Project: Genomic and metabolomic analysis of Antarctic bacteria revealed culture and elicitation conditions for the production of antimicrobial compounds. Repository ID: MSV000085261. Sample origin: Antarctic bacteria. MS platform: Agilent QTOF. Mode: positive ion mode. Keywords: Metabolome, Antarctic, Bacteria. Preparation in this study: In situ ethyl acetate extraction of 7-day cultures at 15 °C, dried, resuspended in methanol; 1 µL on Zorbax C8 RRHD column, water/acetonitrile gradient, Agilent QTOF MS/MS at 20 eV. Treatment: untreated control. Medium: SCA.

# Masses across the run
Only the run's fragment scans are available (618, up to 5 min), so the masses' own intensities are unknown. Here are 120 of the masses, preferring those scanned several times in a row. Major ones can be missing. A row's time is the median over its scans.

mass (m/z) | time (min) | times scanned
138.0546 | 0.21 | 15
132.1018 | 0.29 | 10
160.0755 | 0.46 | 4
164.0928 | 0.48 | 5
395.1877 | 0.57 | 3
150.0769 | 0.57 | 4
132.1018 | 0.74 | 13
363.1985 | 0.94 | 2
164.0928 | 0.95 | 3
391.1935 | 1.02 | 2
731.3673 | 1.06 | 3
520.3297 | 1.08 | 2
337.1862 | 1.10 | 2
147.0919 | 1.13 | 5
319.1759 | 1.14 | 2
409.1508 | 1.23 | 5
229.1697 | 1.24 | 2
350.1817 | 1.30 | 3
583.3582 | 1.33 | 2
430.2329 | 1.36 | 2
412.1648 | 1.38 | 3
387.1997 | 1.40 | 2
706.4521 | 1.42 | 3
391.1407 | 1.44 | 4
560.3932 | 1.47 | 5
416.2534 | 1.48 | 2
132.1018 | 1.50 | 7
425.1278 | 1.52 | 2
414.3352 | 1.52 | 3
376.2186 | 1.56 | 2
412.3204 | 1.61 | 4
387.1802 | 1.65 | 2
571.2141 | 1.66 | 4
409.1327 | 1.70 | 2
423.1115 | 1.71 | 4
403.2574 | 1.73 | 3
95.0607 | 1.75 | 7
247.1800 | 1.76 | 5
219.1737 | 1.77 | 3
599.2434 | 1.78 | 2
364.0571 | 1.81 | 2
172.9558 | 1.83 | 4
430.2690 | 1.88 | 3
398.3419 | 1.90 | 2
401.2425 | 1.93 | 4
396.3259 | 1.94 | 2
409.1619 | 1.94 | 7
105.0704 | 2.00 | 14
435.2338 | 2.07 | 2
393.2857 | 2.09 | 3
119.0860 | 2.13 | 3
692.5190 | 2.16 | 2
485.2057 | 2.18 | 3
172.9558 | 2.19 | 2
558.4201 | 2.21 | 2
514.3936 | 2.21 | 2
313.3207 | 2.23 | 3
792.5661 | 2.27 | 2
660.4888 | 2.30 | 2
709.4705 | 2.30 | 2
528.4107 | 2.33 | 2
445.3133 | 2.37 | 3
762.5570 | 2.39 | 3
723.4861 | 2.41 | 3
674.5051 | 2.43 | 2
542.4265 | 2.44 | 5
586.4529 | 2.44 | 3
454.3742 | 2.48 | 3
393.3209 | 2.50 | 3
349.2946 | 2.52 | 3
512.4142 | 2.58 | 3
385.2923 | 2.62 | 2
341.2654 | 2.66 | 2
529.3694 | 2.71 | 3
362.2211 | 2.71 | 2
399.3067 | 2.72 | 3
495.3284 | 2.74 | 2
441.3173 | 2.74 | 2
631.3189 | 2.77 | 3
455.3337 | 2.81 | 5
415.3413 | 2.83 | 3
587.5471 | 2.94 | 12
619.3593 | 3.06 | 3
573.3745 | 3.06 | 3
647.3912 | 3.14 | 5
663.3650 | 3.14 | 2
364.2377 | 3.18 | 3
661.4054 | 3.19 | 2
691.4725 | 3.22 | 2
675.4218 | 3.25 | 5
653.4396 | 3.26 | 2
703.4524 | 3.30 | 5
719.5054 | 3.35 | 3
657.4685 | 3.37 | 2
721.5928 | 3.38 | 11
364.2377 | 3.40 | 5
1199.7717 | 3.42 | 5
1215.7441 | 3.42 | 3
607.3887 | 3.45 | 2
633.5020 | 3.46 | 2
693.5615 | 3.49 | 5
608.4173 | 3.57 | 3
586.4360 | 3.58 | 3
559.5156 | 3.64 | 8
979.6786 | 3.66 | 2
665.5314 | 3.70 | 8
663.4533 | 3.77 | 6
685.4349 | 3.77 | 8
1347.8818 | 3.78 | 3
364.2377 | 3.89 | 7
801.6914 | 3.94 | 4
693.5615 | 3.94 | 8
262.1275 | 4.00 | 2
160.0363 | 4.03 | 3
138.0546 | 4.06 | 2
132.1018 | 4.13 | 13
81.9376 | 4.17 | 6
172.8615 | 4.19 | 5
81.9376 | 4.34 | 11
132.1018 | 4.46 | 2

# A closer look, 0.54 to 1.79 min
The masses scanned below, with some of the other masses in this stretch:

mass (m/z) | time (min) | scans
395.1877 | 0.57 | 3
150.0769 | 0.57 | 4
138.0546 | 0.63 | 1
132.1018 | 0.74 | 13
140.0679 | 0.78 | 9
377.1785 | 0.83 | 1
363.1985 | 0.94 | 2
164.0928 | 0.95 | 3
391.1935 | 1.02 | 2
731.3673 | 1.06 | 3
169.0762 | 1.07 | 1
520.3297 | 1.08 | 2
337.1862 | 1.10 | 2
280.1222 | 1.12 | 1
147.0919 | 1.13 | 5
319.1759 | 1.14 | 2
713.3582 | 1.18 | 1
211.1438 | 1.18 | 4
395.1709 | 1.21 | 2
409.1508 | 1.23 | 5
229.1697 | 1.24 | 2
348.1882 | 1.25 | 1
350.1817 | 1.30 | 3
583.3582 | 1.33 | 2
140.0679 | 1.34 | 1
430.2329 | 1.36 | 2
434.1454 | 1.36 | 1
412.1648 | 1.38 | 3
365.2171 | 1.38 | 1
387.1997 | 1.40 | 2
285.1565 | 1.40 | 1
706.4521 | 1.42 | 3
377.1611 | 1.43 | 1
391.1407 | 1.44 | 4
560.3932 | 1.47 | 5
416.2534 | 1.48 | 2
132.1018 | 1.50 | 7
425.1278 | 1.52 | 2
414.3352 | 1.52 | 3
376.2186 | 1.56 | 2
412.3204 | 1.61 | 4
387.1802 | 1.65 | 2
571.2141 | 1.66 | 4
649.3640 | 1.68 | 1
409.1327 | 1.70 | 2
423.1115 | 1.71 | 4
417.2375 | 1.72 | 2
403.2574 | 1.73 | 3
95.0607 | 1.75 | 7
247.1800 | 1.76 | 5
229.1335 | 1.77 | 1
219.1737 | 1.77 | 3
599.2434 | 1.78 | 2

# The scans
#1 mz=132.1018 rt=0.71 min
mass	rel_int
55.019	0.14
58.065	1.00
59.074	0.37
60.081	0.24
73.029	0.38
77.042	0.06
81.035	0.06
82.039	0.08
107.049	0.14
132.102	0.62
Likely formula C6H13NO2 ([M+H]+, ion C6H14NO2+).
Structure candidates for C6H13NO2 [M+H]+, most likely first:
Beta-alanine betaine, C[N+](C)(C)CCC(=O)[O-]: 0.55
none of these: 0.45
Peak formulas, by exact mass:
55.019: C3H3O+
58.065: C3H8N+
60.081: C3H10N+
73.029: C3H5O2+
132.102: C6H14NO2+ precursor

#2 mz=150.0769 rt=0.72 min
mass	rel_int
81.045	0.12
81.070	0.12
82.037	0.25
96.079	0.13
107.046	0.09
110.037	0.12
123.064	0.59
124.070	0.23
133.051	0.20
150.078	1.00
Likely formula C6H7N5 ([M+H]+, ion C6H8N5+). Some main peaks are unassigned, so the spectrum may be mixed.

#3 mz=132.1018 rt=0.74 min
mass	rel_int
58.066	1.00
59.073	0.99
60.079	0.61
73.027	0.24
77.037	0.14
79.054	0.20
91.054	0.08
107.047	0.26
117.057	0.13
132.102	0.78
Likely formula C6H13NO2 ([M+H]+, ion C6H14NO2+).
Structure candidates for C6H13NO2 [M+H]+, most likely first:
Beta-alanine betaine, C[N+](C)(C)CCC(=O)[O-]: 0.55
none of these: 0.45
Peak formulas, by exact mass:
58.066: C3H8N+
60.079: C3H10N+
73.027: C3H5O2+
79.054: C6H7+
132.102: C6H14NO2+ precursor

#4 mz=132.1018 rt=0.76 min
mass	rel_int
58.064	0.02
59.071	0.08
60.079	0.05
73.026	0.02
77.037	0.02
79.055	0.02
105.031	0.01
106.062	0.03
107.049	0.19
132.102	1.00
The ion is C6H14NO2+. A better scan would help confirm this.

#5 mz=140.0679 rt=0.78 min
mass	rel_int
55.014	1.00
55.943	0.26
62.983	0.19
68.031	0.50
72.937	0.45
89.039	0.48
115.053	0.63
Ion formula probably C5H11NNaO2+. A better scan would help confirm this. Some main peaks are unassigned, so the spectrum may be mixed.

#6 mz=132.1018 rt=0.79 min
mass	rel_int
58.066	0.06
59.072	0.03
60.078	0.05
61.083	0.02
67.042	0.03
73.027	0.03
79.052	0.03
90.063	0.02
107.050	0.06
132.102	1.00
The ion is C6H14NO2+. A better scan would help confirm this.

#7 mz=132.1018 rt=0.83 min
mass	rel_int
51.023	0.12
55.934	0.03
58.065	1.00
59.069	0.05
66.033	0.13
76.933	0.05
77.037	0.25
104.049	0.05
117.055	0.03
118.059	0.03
Likely formula C6H13NO2 ([M+H]+, ion C6H14NO2+).
Structure candidates for C6H13NO2 [M+H]+, most likely first:
Alanine betaine, CC(C(=O)[O-])[N+](C)(C)C: 0.10
none of these: 0.90
Peak formulas, by exact mass:
51.023: C4H3+
58.065: C3H8N+
66.033: C4H4N+

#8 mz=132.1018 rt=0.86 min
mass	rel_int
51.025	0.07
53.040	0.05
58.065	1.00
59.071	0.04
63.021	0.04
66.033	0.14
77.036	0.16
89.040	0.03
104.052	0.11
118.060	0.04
The ion is C6H14NO2+. A better scan would help confirm this.
Peak formulas, by exact mass:
53.040: C4H5+
58.065: C3H8N+
66.033: C4H4N+

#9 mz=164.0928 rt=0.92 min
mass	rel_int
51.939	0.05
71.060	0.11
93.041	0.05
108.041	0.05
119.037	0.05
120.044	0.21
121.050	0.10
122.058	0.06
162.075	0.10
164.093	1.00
C7H9N5, [M+H]+: 6-dimethylaminopurine or an isomer (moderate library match). CN(C)c1ncnc2[nH]cnc12. Belongs to Organoheterocyclic compounds / Imidazopyrimidines.
Peak formulas, by exact mass:
71.060: C3H7N2+
121.050: C5H5N4+
164.093: C7H10N5+ precursor

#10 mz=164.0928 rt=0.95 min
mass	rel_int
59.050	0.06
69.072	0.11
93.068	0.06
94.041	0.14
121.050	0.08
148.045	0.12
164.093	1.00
[M+H]+ of C7H9N5; best candidate, uncertain: 6-dimethylaminopurine, CN(C)c1ncnc2nc[nH]c12.

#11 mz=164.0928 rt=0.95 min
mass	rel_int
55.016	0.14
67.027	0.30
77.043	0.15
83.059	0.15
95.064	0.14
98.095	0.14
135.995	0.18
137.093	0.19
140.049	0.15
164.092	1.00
The ion is C7H10N5+. A better scan would help confirm this.

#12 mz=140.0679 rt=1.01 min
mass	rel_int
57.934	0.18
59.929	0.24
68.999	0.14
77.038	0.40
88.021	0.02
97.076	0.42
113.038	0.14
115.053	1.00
Ion formula probably C5H11NNaO2+. A better scan would help confirm this. Some main peaks are unassigned, so the spectrum may be mixed.

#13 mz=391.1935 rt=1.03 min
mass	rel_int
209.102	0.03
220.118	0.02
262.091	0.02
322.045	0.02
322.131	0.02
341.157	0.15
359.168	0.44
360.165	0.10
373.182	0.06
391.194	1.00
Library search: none. No confident formula. Neutral losses: H2O to 373.182, CH4O to 359.168.

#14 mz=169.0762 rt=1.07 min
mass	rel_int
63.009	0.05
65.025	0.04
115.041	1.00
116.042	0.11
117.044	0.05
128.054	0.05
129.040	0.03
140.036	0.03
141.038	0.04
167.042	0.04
Likely formula C11H8N2 ([M+H]+, ion C11H9N2+).
Structure candidates for C11H8N2 [M+H]+, most likely first:
Norharman, c1ccc2c(c1)[nH]c1cnccc12: 0.37
5-Carboline, c1ccc2c(c1)[nH]c1ccncc12: 0.05
Carboline, c1ccc2c(c1)[nH]c1ncccc12: 0.04
N#CC1C2=CC=NC2=CC2=CCC21: 0.03
none of these: 0.51

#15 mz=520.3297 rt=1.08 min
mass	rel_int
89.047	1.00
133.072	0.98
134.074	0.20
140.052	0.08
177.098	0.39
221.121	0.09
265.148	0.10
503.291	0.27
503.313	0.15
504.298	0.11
The ion is C22H50NO12+. Likely class: Organooxygen compounds. A better scan would help confirm this.
Peak formulas, by exact mass:
504.298: C21H46NO12+

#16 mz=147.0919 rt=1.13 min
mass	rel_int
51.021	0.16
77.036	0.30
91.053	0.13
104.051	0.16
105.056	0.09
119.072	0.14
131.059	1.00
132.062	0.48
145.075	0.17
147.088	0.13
[M+H]+ of C9H10N2, probably Dimethylbenzimidazole, Cc1cc2nc[nH]c2cc1C. Likely class: Benzimidazoles.
Structure candidates for C9H10N2 [M+H]+, most likely first:
Dimethylbenzimidazole, Cc1cc2nc[nH]c2cc1C: 0.79
none of these: 0.21
Peak formulas, by exact mass:
51.021: C4H3+
91.053: C7H7+
104.051: C7H6N+
131.059: C8H7N2+

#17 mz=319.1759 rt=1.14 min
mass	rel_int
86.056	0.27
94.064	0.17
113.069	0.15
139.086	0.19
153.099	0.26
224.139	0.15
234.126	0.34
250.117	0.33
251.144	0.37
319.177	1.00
Ion formula probably C16H23N4O3+.
Peak formulas, by exact mass:
94.064: C6H8N+
113.069: C5H9N2O+
139.086: C7H11N2O+
224.139: C11H18N3O2+
250.117: C12H16N3O3+
319.177: C16H23N4O3+ precursor

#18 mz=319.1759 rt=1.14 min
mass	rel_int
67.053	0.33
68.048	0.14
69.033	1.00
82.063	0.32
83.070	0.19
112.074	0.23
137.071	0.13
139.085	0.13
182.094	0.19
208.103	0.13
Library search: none. No confident formula.

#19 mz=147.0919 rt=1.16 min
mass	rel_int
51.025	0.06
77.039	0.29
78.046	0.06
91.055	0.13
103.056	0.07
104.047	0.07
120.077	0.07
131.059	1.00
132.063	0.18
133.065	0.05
[M+H]+ of C9H10N2, probably Dimethylbenzimidazole, Cc1cc2nc[nH]c2cc1C. Likely class: Benzimidazoles.
Structure candidates for C9H10N2 [M+H]+, most likely first:
Dimethylbenzimidazole, Cc1cc2nc[nH]c2cc1C: 0.81
none of these: 0.19
Peak formulas, by exact mass:
77.039: C6H5+ phenyl
91.055: C7H7+
131.059: C8H7N2+

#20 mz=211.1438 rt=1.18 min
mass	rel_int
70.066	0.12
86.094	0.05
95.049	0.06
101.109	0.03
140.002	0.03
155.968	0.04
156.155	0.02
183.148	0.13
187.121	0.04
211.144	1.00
[M+H]+ of C11H18N2O2; a weak lead is Cyclo(proline-leucine), CC(C)CC1NC(=O)C2CCCN2C1=O or something close to it. Likely class: Carboxylic acids and derivatives.
Structure candidates for C11H18N2O2 [M+H]+, most likely first:
Cyclo(proline-leucine), CC(C)CC1NC(=O)C2CCCN2C1=O: 0.43
none of these: 0.57
Peak formulas, by exact mass:
70.066: C4H8N+
95.049: C6H7O+
183.148: C10H19N2O+
211.144: C11H19N2O2+ precursor

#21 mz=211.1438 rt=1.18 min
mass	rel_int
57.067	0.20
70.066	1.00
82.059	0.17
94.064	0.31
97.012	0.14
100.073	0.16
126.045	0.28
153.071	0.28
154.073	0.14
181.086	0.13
Likely formula C11H18N2O2 ([M+H]+, ion C11H19N2O2+). Likely class: Carboxylic acids and derivatives.
Structure candidates for C11H18N2O2 [M+H]+, most likely first:
Cyclo(proline-leucine), CC(C)CC1NC(=O)C2CCCN2C1=O: 0.43
none of these: 0.57
Peak formulas, by exact mass:
70.066: C4H8N+
94.064: C6H8N+

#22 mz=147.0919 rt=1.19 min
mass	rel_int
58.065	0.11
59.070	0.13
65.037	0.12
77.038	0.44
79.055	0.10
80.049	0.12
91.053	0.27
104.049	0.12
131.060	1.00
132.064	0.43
[M+H]+ of C9H10N2, probably Dimethylbenzimidazole, Cc1cc2nc[nH]c2cc1C. Likely class: Benzimidazoles.
Structure candidates for C9H10N2 [M+H]+, most likely first:
Dimethylbenzimidazole, Cc1cc2nc[nH]c2cc1C: 0.79
none of these: 0.21
Peak formulas, by exact mass:
58.065: C3H8N+
65.037: C5H5+
77.038: C6H5+ phenyl
79.055: C6H7+
80.049: C5H6N+
91.053: C7H7+
104.049: C7H6N+
131.060: C8H7N2+

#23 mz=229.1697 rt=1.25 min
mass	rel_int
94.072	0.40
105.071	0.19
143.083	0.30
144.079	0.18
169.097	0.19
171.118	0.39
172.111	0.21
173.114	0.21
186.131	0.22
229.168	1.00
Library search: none. No confident formula.

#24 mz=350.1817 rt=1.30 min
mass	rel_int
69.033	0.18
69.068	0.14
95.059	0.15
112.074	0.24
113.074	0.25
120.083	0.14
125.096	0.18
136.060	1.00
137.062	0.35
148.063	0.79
Likely formula C16H23N5O4 ([M+H]+, ion C16H24N5O4+). A better scan would help confirm this.
Peak formulas, by exact mass:
69.033: C4H5O+
69.068: C5H9+
95.059: C5H7N2+
125.096: C8H13O+

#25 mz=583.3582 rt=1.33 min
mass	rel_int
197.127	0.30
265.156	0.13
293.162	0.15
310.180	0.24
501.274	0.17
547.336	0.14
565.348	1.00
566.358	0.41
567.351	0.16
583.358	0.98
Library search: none. No confident formula. Neutral losses: H2O to 565.348, 2 H2O to 547.336.

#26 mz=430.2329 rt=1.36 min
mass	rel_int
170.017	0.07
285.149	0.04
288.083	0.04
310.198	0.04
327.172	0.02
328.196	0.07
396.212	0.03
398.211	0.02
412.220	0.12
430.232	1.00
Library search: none. No confident formula. Neutral losses: H2O to 412.220.

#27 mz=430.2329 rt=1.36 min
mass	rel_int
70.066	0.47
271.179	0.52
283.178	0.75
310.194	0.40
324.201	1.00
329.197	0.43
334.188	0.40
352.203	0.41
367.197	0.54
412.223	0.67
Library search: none. Formula candidates: C23H32N3O5+, score 0.65. Top candidate: [M+H]+ of C23H31N3O5. Under C23H32N3O5+: assigned product ions: 412.223 C23H30N3O4+, 367.197 C22H27N2O3+, 352.203 C21H26N3O2+, 334.188 C21H24N3O+, 283.178 C18H23N2O+, 271.179 C17H23N2O+, 70.066 C4H8N+. Neutral losses: H2O to 412.223.

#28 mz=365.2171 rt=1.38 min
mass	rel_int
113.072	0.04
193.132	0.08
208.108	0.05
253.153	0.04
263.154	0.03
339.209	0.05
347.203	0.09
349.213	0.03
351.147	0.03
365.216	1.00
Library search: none. No confident formula. Fragments with one fitting formula: 113.072 C5H9N2O+.

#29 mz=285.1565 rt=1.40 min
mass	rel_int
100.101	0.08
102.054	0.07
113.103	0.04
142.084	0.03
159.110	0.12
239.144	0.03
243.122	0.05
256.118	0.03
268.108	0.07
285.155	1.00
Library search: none. No confident formula. Fragments with one fitting formula: 102.054 C4H8NO2+.

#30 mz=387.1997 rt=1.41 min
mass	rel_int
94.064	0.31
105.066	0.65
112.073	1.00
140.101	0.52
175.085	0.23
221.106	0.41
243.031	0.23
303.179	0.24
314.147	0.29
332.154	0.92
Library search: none. No confident formula.

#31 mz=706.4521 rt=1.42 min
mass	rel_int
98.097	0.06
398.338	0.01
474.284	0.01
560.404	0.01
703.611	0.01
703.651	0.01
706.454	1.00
Ion formula probably C39H64NO10+. A better scan would help confirm this.
Structure candidates for C39H63NO10 [M+H]+, most likely first:
beta-Chaconine, CC1CCC2C(C)C3C(CC4C5CC=C6CC(OC7OC(CO)C(O)C(O)C7OC7OC(C)C(O)C(O)C7O)CCC6(C)C5CCC43C)N2C1: 0.26
beta2-Chaconine, CC1CCC2C(C)C3C(CC4C5CC=C6CC(OC7OC(CO)C(OC8OC(C)C(O)C(O)C8O)C(O)C7O)CCC6(C)C5CCC43C)N2C1: 0.09
none of these: 0.65
Peak formulas, by exact mass:
98.097: C6H12N+
398.338: C27H44NO+
474.284: C27H40NO6+
560.404: C37H54NO3+
706.454: C39H64NO10+ precursor

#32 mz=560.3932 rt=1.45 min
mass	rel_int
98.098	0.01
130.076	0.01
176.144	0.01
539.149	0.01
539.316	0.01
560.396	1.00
Ion formula probably C33H54NO6+. A better scan would help confirm this.
Structure candidates for C33H53NO6 [M+H]+, most likely first:
gamma-Chaconine, CC1CCC2C(C)C3C(CC4C5CC=C6CC(OC7OC(CO)C(O)C(O)C7O)CCC6(C)C5CCC43C)N2C1: 0.13
none of these: 0.87
Peak formulas, by exact mass:
176.144: C12H18N+
560.396: C33H54NO6+ precursor

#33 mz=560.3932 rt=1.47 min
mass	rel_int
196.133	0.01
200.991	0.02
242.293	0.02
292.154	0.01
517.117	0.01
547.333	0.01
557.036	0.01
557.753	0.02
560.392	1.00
The ion is C33H54NO6+. A better scan would help confirm this.

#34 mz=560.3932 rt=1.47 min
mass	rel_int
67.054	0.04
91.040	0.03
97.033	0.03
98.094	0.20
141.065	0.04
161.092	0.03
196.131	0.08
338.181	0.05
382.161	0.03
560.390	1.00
Ion formula probably C33H54NO6+.

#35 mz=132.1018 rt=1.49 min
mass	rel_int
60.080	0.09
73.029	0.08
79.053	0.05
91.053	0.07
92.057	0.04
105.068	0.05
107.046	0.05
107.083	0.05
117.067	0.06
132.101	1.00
The ion is C6H14NO2+. A better scan would help confirm this.

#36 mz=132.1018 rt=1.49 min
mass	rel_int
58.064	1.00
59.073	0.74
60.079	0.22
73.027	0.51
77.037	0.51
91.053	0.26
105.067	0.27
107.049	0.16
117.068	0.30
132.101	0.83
The ion is C6H14NO2+.
Structure candidates, most likely first:
(2-hydroxy-3-oxopropyl)-trimethylazanium, C[N+](C)(C)CC(O)C=O as [M]+: 0.18
Beta-alanine betaine, C[N+](C)(C)CCC(=O)[O-] as [M+H]+: 0.14
none of these: 0.68
Peak formulas, by exact mass:
58.064: C3H8N+
73.027: C3H5O2+
132.101: C6H14NO2+ precursor

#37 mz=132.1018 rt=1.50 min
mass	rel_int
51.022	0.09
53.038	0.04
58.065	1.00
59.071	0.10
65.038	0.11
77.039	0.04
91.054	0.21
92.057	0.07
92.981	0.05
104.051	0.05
The ion is C6H14NO2+. A better scan would help confirm this.
Structure candidates, most likely first:
(2-hydroxy-3-oxopropyl)-trimethylazanium, C[N+](C)(C)CC(O)C=O as [M]+: 0.17
Beta-alanine betaine, C[N+](C)(C)CCC(=O)[O-] as [M+H]+: 0.13
none of these: 0.70
Peak formulas, by exact mass:
51.022: C4H3+
53.038: C4H5+
58.065: C3H8N+
65.038: C5H5+

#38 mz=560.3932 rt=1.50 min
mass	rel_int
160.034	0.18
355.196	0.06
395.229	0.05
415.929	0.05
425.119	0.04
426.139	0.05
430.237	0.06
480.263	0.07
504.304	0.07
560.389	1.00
Ion formula probably C33H54NO6+. A better scan would help confirm this.

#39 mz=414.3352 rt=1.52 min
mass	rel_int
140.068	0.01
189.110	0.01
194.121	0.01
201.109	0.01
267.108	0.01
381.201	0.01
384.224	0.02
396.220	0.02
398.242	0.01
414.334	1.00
The ion is C27H44NO2+. A better scan would help confirm this.

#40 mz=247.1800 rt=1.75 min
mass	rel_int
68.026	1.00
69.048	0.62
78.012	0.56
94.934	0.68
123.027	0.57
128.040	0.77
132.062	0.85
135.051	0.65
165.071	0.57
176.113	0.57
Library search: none. No confident formula.

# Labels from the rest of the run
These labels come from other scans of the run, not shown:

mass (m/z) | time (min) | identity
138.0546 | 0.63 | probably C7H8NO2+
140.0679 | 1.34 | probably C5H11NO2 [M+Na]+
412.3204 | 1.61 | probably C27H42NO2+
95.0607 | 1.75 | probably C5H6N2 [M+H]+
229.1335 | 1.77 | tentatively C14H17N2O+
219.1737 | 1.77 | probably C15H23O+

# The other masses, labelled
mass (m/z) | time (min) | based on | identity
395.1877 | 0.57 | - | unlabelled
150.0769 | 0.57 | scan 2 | probably C6H7N5 [M+H]+ (the spectrum may be mixed)
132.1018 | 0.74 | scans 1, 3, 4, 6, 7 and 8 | probably C6H13NO2 [M+H]+
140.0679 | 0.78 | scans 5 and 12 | tentatively C5H11NNaO2+ (the spectrum may be mixed)
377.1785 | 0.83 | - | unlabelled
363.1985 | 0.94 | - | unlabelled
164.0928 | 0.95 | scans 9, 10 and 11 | tentatively 6-dimethylaminopurine or an isomer, C7H9N5 [M+H]+
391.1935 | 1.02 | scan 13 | unlabelled
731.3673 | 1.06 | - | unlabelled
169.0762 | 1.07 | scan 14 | probably C11H8N2 [M+H]+
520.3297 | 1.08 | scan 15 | probably C22H50NO12+
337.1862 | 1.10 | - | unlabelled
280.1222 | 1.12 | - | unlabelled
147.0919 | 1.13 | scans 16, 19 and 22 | likely Dimethylbenzimidazole, C9H10N2 [M+H]+
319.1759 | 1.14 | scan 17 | tentatively C16H23N4O3+
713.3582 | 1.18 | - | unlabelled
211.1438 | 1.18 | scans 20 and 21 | tentatively Cyclo(proline-leucine) or an isomer, C11H18N2O2 [M+H]+
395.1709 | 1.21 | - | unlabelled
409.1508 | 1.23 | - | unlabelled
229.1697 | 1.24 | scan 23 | unlabelled
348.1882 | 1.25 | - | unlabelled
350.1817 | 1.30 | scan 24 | probably C16H23N5O4 [M+H]+
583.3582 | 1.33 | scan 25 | unlabelled
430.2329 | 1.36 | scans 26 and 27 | unlabelled
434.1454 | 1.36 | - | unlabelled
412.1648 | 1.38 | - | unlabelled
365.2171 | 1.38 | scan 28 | unlabelled
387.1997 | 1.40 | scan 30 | unlabelled
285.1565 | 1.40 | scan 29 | unlabelled
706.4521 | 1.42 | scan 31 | tentatively C39H64NO10+
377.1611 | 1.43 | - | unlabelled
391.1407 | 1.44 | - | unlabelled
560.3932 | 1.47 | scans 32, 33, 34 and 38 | tentatively C33H54NO6+
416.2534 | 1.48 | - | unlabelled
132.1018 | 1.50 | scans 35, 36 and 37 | probably C6H14NO2+
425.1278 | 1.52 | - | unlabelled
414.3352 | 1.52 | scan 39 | probably C27H44NO2+
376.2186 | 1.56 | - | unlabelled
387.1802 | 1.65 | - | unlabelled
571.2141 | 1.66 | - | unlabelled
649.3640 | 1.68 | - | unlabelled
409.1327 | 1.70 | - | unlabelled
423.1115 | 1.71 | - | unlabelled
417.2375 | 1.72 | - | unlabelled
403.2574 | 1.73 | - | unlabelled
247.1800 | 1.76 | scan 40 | unlabelled
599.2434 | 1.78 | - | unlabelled